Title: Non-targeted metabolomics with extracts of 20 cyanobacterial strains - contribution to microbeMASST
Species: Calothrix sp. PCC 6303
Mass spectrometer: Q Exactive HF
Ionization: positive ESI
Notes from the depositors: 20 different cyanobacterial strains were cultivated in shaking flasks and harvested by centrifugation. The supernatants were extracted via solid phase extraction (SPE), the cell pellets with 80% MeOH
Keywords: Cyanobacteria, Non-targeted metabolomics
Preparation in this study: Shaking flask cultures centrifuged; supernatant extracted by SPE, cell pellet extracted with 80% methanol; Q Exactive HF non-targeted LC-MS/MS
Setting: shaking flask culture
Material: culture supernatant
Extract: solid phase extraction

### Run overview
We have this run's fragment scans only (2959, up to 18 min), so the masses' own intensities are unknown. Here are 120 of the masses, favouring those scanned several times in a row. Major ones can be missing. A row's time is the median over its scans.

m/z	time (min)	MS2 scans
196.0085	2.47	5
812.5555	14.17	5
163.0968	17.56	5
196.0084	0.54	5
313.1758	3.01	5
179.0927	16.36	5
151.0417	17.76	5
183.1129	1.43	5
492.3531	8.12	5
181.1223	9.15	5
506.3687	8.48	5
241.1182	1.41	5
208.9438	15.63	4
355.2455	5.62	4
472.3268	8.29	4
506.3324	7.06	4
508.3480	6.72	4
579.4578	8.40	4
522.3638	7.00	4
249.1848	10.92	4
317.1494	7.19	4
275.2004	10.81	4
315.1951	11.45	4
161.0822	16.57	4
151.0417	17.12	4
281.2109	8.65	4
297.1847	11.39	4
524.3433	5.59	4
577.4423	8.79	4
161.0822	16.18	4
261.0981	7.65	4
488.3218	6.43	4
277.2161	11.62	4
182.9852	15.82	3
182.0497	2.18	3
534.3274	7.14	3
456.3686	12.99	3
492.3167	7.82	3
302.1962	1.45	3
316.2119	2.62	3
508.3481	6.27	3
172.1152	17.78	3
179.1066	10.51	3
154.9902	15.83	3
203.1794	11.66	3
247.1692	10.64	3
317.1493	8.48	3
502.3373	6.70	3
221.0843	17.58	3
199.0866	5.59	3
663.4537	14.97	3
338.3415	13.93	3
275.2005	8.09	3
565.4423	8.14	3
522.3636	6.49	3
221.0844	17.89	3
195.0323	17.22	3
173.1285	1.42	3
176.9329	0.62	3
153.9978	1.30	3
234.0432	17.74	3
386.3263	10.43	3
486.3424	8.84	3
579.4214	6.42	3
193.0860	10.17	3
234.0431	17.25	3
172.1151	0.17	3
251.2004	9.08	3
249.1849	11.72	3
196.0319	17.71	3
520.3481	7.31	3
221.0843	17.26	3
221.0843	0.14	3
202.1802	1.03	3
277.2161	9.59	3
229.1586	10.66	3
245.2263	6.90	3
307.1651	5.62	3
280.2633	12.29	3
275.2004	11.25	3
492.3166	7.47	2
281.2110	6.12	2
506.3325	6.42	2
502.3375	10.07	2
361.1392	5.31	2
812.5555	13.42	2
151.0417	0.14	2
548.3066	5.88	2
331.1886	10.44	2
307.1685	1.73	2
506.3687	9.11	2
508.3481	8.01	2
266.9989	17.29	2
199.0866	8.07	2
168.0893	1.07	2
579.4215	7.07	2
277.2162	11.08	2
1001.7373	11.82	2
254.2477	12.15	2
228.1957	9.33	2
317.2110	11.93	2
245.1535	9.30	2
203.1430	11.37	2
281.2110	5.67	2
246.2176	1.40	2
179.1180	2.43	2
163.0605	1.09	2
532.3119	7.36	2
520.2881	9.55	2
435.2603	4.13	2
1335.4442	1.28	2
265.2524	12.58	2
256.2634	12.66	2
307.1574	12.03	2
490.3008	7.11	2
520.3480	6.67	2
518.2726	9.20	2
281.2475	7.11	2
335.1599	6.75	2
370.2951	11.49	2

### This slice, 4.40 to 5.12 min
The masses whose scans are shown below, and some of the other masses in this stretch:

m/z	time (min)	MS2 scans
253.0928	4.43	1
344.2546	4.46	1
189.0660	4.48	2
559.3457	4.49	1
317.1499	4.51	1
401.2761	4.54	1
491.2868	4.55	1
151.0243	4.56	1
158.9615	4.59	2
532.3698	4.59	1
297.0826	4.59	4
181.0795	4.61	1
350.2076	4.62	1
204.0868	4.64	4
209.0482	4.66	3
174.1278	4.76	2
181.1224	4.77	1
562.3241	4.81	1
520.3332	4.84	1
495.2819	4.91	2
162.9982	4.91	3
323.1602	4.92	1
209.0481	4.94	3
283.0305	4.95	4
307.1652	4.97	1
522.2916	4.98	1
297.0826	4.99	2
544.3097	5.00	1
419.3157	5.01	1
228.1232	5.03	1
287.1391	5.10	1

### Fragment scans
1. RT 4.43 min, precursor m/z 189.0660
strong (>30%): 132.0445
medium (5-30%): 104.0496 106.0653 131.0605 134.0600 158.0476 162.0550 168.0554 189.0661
Ion formula C10H9N2O2+; adduct and structure open. Estimated probability 0.92.
Peaks:
104.0496 = C7H6N+ (loss of C3H3NO2)
106.0653 = C7H8N+ (loss of C3HNO2)
131.0605 = C8H7N2+ (loss of C2H2O2)
132.0445 = C8H6NO+ (loss of C2H3NO)
134.0600 = C8H8NO+ (loss of C2HNO)
158.0476 = C9H6N2O+•
162.0550 = C9H8NO2+ (loss of HCN)
189.0661 = C10H9N2O2+ precursor

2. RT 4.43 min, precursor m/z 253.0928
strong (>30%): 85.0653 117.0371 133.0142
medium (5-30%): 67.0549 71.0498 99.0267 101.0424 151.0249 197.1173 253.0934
Candidate ion formulas, none certain: C10H21O3S2+ 0.53. Top candidate: [M+H]+ of C10H20O3S2. Under C10H21O3S2+: fragment formulas: 151.0249 C5H11OS2+, 133.0142 C5H9S2+, 117.0371 C5H9OS+, 101.0424 C5H9S+, 99.0267 C5H7S+, 85.0653 C5H9O+, 71.0498 C4H7O+, 67.0549 C5H7+. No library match.

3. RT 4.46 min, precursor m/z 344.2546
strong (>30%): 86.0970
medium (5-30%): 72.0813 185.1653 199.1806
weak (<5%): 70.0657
Likely formula C17H33N3O4 ([M+H]+, ion C17H34N3O4+). Estimated probability 0.93. Likely class: Polypeptides.
Peaks:
70.0657 = C4H8N+
72.0813 = C4H10N+
86.0970 = C5H12N+
185.1653 = C10H21N2O+
199.1806 = C11H23N2O+

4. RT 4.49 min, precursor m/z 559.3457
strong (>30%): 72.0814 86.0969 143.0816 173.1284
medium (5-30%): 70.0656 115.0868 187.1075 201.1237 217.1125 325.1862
Low-mass fragments fit 173.1284 C8H17N2O2+, 143.0816 C6H11N2O2+, 115.0868 C5H11N2O+, 86.0969 C5H12N+, 70.0656 C4H8N+. Possible markers: 86.0969 (leucine or isoleucine immonium). Formula: undetermined. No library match.

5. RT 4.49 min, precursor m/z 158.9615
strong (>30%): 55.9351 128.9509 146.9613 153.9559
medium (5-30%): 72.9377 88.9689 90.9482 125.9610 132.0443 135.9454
Reads as salt cluster ion. Estimated probability 0.80.

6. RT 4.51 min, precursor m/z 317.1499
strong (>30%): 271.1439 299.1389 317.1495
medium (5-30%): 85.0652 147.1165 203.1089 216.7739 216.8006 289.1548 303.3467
Likely formula C17H20N2O4 ([M+H]+, ion C17H21N2O4+). Estimated probability 0.84.
Peaks:
85.0652 = C5H9O+
147.1165 = C11H15+
271.1439 = C16H19N2O2+ (loss of CH2O2)
289.1548 = C16H21N2O3+ (loss of CO)
299.1389 = C17H19N2O3+ (loss of H2O)
317.1495 = C17H21N2O4+ precursor

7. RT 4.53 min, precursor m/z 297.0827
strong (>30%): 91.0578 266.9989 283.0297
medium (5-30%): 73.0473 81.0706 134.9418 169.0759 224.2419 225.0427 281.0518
Reads as iron adduct ion (FeC10H25O4S+). Estimated probability 0.68.

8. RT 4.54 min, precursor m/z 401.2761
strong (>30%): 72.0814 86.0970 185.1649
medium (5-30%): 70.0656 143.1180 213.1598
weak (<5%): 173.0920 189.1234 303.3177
Likely formula C19H36N4O5 ([M+H]+, ion C19H37N4O5+). Estimated probability 0.98. Likely class: Polypeptides.
Peaks:
70.0656 = C4H8N+
72.0814 = C4H10N+
86.0970 = C5H12N+
143.1180 = C7H15N2O+
173.0920 = C7H13N2O3+
185.1649 = C10H21N2O+
189.1234 = C8H17N2O3+
213.1598 = C11H21N2O2+

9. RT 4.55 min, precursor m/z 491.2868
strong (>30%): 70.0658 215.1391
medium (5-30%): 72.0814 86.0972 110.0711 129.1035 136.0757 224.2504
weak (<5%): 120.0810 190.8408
Likely formula C25H38N4O6 ([M+H]+, ion C25H39N4O6+). Estimated probability 0.86.
Peaks:
70.0658 = C4H8N+
72.0814 = C4H10N+
86.0972 = C5H12N+
110.0711 = C5H8N3+
120.0810 = C8H10N+
129.1035 = C6H13N2O+
136.0757 = C8H10NO+
215.1391 = C10H19N2O3+

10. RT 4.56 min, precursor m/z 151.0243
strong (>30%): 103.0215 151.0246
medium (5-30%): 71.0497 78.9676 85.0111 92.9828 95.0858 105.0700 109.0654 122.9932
Losses from the precursor: C2H4 to 122.9932, CH4S to 103.0215. Candidate ion formulas, none certain: C5H11OS2+ 0.40. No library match.

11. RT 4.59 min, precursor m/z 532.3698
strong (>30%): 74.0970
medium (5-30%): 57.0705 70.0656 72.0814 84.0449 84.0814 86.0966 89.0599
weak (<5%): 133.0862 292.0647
Low-mass fragments fit 89.0599 C4H9O2+, 86.0966 C5H12N+, 84.0814 C5H10N+, 84.0449 C4H6NO+, 74.0970 C4H12N+, 72.0814 C4H10N+, 70.0656 C4H8N+. Formula: undetermined. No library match.

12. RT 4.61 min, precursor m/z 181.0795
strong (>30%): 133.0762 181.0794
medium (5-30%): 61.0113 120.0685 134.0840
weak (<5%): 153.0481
Ion formula C9H13N2S+; adduct and structure open. Estimated probability 0.96.
Peaks:
61.0113 = C2H5S+
133.0762 = C8H9N2+ (loss of CH4S)
134.0840 = C8H10N2+•
153.0481 = C7H9N2S+ (loss of C2H4)
181.0794 = C9H13N2S+ precursor

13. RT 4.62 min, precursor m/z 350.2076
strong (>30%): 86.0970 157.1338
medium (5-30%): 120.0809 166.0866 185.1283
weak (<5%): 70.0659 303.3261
[M+H]+ of C18H27N3O4; probably Ile-Ala-Phe, CCC(C)C(N)C(=O)NC(C)C(=O)NC(Cc1ccccc1)C(=O)O or a near isomer. Estimated probability 0.71. Likely class: Polypeptides.
Peaks:
70.0659 = C4H8N+
86.0970 = C5H12N+
120.0809 = C8H10N+
157.1338 = C8H17N2O+
166.0866 = C9H12NO2+
185.1283 = C9H17N2O2+

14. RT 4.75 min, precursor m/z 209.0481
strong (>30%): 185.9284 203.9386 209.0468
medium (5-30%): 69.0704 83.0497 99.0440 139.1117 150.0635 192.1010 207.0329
Reads as inorganic or metal-containing ion. Estimated probability 0.80.

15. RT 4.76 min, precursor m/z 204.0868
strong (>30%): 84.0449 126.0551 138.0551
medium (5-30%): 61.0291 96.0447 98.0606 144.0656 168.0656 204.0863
Neutral formula C8H15NO6 ([M+H-H2O]+); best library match N-acetylglucosamine, SMILES CC(O)=NC1C(O)OC(CO)C(O)C1O. A positional isomer or stereoisomer could give the same spectrum. (Organic oxygen compounds / Organooxygen compounds).
Peaks:
61.0291 = C2H5O2+
84.0449 = C4H6NO+
96.0447 = C5H6NO+
98.0606 = C5H8NO+
126.0551 = C6H8NO2+ (loss of C2H6O3)
138.0551 = C7H8NO2+
144.0656 = C6H10NO3+ (loss of C2H4O2)
168.0656 = C8H10NO3+ (loss of 2 H2O)
204.0863 = C8H14NO5+ precursor

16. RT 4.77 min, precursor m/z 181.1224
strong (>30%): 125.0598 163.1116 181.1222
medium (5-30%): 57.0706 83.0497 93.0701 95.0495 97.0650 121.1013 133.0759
Likely formula C11H16O2 ([M+H]+, ion C11H17O2+). Estimated probability 0.94.
Possible structures for C11H16O2 [M+H]+ (probability):
3-methyl-1-(7-oxabicyclo[2.2.1]heptan-2-yl)but-2-en-1-one, CC(C)=CC(=O)C1CC2CCC1O2 0.10
2,2-dimethyl-5,6,7,8-tetrahydro-3H-chromen-4-one, CC1(C)CC(=O)C2=C(CCCC2)O1 0.06
CC(C)=CC(=O)CC1CCCC1=O (in silico) 0.03
something else 0.81
Peaks:
57.0706 = C4H9+
83.0497 = C5H7O+ (loss of C6H10O)
93.0701 = C7H9+ (loss of C4H8O2)
95.0495 = C6H7O+ (loss of C5H10O)
97.0650 = C6H9O+ (loss of C5H8O)
121.1013 = C9H13+ (loss of C2H4O2)
125.0598 = C7H9O2+ (loss of C4H8)
163.1116 = C11H15O+ (loss of H2O)
181.1222 = C11H17O2+ precursor

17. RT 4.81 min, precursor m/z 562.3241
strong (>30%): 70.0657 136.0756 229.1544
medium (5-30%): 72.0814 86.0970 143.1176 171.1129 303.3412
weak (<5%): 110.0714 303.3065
Likely formula C28H43N5O7 ([M+H]+, ion C28H44N5O7+). Estimated probability 0.97. Likely class: Polypeptides.
Peaks:
70.0657 = C4H8N+
72.0814 = C4H10N+
86.0970 = C5H12N+
110.0714 = C5H8N3+
136.0756 = C8H10NO+
143.1176 = C7H15N2O+
171.1129 = C8H15N2O2+
229.1544 = C11H21N2O3+

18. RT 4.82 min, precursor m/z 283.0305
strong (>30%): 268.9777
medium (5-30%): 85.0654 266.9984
Reads as inorganic or metal-containing ion. Estimated probability 0.80.

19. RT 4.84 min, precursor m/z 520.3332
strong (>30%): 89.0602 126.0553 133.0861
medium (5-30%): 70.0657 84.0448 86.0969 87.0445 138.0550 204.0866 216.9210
Best ion formula, uncertain: C22H50NO12+. Estimated probability 0.77. Likely class: Organooxygen compounds.
Peaks:
87.0445 = C4H7O2+
89.0602 = C4H9O2+
133.0861 = C6H13O3+
204.0866 = C8H14NO5+

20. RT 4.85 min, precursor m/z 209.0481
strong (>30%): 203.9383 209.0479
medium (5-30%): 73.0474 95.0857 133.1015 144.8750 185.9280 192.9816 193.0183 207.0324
Reads as inorganic or metal-containing ion. Estimated probability 0.80.

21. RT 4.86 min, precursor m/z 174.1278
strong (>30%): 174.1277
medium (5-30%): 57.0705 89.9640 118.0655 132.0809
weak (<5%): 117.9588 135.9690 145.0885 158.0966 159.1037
Tentatively 2,2,4-Trimethyl-1,2-dihydroquinoline, CC1=CC(C)(C)Nc2ccccc21 (C12H15N, [M+H]+). Estimated probability 0.59.
Possible structures for C12H15N [M+H]+ (probability):
2,2,4-Trimethyl-1,2-dihydroquinoline, CC1=CC(C)(C)Nc2ccccc21 0.59
3-tert-butyl-1H-indole, CC(C)(C)c1c[nH]c2ccccc12 0.06
2-tert-butyl-3H-indole, CC(C)(C)C1=Nc2ccccc2C1 0.04
something else 0.31
Peaks:
57.0705 = C4H9+
118.0655 = C8H8N+ (loss of C4H8)
132.0809 = C9H10N+ (loss of C3H6)
145.0885 = C10H11N+•
158.0966 = C11H12N+ (loss of CH4)
159.1037 = C11H13N+•
174.1277 = C12H16N+ precursor

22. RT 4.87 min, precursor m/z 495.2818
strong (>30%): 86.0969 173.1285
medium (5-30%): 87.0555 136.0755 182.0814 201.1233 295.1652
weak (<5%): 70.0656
Likely formula C24H38N4O7 ([M+H]+, ion C24H39N4O7+). Estimated probability 0.97. Likely class: Polypeptides.
Possible structures for C24H38N4O7 [M+H]+ (probability):
CCC(C)C(NC(=O)C(N)CO)C(=O)NC(C(=O)NC(Cc1ccc(O)cc1)C(=O)O)C(C)CC (in silico) 0.06
CCC(C)C(NC(=O)C(N)CO)C(=O)NC(CC(C)C)C(=O)NC(Cc1ccc(O)cc1)C(=O)O (in silico) 0.04
something else 0.90
Peaks:
70.0656 = C4H8N+
86.0969 = C5H12N+
87.0555 = C3H7N2O+
136.0755 = C8H10NO+
173.1285 = C8H17N2O2+
182.0814 = C9H12NO3+
201.1233 = C9H17N2O3+
295.1652 = C15H23N2O4+

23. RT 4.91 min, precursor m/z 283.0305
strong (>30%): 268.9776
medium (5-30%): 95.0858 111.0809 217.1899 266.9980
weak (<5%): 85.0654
Reads as inorganic or metal-containing ion. This scan alone may not settle the call. Estimated probability 0.78.

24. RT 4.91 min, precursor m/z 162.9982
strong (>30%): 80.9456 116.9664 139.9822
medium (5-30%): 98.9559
Reads as inorganic or metal-containing ion. Estimated probability 0.80.

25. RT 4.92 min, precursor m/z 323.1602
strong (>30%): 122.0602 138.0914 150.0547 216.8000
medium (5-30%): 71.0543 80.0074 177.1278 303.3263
Best ion formula, uncertain: C16H23N2O5+. Another ion of the same compound would help confirm this. Estimated probability 0.58.
Peaks:
122.0602 = C7H8NO+
138.0914 = C8H12NO+
150.0547 = C8H8NO2+
177.1278 = C12H17O+

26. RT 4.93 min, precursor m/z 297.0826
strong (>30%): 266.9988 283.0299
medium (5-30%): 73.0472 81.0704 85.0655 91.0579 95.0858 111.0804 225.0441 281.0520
Reads as iron adduct ion (FeC10H25O4S+). Estimated probability 0.68.

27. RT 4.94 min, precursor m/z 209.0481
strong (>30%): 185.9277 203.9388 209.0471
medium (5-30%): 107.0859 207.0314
Reads as inorganic or metal-containing ion. Estimated probability 0.80.

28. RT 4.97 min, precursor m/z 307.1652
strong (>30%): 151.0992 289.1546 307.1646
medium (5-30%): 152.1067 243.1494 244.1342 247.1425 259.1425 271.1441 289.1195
Best ion formula, uncertain: C16H23N2O4+. Estimated probability 0.84.
Peaks:
151.0992 = C9H13NO+•
152.1067 = C9H14NO+
243.1494 = C15H19N2O+ (loss of CH2O2 + H2O)
244.1342 = C15H18NO2+ (loss of CH5NO2)
271.1441 = C16H19N2O2+ (loss of 2 H2O)
289.1546 = C16H21N2O3+ (loss of H2O)
307.1646 = C16H23N2O4+ precursor

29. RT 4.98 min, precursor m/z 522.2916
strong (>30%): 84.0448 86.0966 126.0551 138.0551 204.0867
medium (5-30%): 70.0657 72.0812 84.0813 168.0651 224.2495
Candidate ion formulas, none certain: C24H44NO11+ 0.54. Under C24H44NO11+: peaks explained: 204.0867 C8H14NO5+, 168.0651 C8H10NO3+. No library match.

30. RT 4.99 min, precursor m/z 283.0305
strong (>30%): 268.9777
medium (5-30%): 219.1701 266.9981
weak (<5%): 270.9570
Reads as inorganic or metal-containing ion. Estimated probability 0.80.

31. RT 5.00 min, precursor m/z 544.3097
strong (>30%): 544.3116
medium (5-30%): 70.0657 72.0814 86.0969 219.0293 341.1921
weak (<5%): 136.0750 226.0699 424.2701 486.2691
Low-mass fragments fit 86.0969 C5H12N+, 70.0657 C4H8N+. Possible markers: 86.0969 (leucine or isoleucine immonium), 70.0657 (proline immonium). Formula: undetermined. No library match.

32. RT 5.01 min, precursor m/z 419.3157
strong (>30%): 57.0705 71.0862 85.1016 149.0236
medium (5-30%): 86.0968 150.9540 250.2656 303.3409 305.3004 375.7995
Low-mass fragments fit 86.0968 C5H12N+, 85.1016 C6H13+. Possible markers: 86.0968 (leucine or isoleucine immonium). Formula: undetermined. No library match.

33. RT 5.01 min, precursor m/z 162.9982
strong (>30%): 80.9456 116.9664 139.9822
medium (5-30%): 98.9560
Reads as inorganic or metal-containing ion. Estimated probability 0.80.

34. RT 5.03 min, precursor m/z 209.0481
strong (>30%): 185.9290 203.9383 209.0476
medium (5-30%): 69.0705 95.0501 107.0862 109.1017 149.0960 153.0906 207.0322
Reads as inorganic or metal-containing ion. Estimated probability 0.80.

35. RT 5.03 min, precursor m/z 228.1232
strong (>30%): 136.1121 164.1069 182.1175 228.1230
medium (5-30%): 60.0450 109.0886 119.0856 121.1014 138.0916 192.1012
Likely formula C11H17NO4 ([M+H]+, ion C11H18NO4+). Estimated probability 0.77. Likely class: Carboxylic acids and derivatives.
Possible structures for C11H17NO4 [M+H]+ (probability):
C=C(C)C1C(C)NC(C(=O)O)C1CC(=O)O 0.05
2-amino-4-[(Z)-2-methylidenepent-3-enyl]pentanedioic acid, C=C(C=CC)CC(CC(N)C(=O)O)C(=O)O 0.04
C=C(C)C1CNC(C(=O)O)C1C(C)C(=O)O 0.04
something else 0.87
Peaks:
60.0450 = C2H6NO+
119.0856 = C9H11+
121.1014 = C9H13+
136.1121 = C9H14N+ (loss of C2H4O4)
138.0916 = C8H12NO+ (loss of C3H6O3)
164.1069 = C10H14NO+ (loss of CH2O2 + H2O)
182.1175 = C10H16NO2+ (loss of CH2O2)
228.1230 = C11H18NO4+ precursor

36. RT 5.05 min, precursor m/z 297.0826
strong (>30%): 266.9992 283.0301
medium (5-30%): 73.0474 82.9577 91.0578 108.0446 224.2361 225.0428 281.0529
Reads as iron adduct ion (FeC10H25O4S+). Estimated probability 0.68.

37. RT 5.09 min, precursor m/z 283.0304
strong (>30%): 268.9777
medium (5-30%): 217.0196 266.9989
Reads as inorganic or metal-containing ion. Estimated probability 0.80.

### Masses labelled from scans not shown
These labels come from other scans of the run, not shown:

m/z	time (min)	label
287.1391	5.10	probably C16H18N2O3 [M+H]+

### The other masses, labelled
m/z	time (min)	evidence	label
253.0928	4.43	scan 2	unassigned
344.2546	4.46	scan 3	probably C17H33N3O4 [M+H]+
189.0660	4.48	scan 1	C10H9N2O2+
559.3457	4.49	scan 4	unassigned
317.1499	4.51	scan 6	probably C17H20N2O4 [M+H]+
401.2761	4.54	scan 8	probably C19H36N4O5 [M+H]+
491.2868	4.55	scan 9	probably C25H38N4O6 [M+H]+
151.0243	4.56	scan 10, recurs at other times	unassigned (perhaps background, or a peak's tail)
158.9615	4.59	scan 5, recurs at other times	probably a salt cluster ion (perhaps background, or a peak's tail)
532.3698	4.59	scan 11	unassigned
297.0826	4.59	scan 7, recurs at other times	probably an iron adduct ion (perhaps background, or a peak's tail)
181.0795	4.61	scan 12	C9H13N2S+
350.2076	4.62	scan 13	likely Ile-Ala-Phe or an isomer, C18H27N3O4 [M+H]+
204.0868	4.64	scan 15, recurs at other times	putatively N-acetylglucosamine, C8H15NO6 [M+H-H2O]+ (perhaps background, or a peak's tail)
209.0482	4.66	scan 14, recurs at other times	probably an inorganic or metal-containing ion (perhaps background, or a peak's tail)
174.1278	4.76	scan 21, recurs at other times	tentatively 2,2,4-Trimethyl-1,2-dihydroquinoline, C12H15N [M+H]+, usually a lab contaminant (perhaps background, or a peak's tail)
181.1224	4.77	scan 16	probably C11H16O2 [M+H]+
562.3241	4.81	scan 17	probably C28H43N5O7 [M+H]+
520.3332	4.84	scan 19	tentatively C22H50NO12+
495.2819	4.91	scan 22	probably C24H38N4O7 [M+H]+
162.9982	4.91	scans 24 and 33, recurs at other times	probably an inorganic or metal-containing ion (perhaps background, or a peak's tail)
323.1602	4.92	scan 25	tentatively C16H23N2O5+
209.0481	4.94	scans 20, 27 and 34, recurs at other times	probably an inorganic or metal-containing ion (perhaps background, or a peak's tail)
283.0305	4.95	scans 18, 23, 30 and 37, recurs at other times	probably an inorganic or metal-containing ion (perhaps background, or a peak's tail)
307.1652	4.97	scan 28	tentatively C16H23N2O4+
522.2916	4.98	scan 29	unassigned
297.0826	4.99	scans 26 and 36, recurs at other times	probably an iron adduct ion (perhaps background, or a peak's tail)
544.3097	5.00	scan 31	unassigned
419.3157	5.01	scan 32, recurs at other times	unassigned (perhaps background, or a peak's tail)
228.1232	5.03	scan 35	probably C11H17NO4 [M+H]+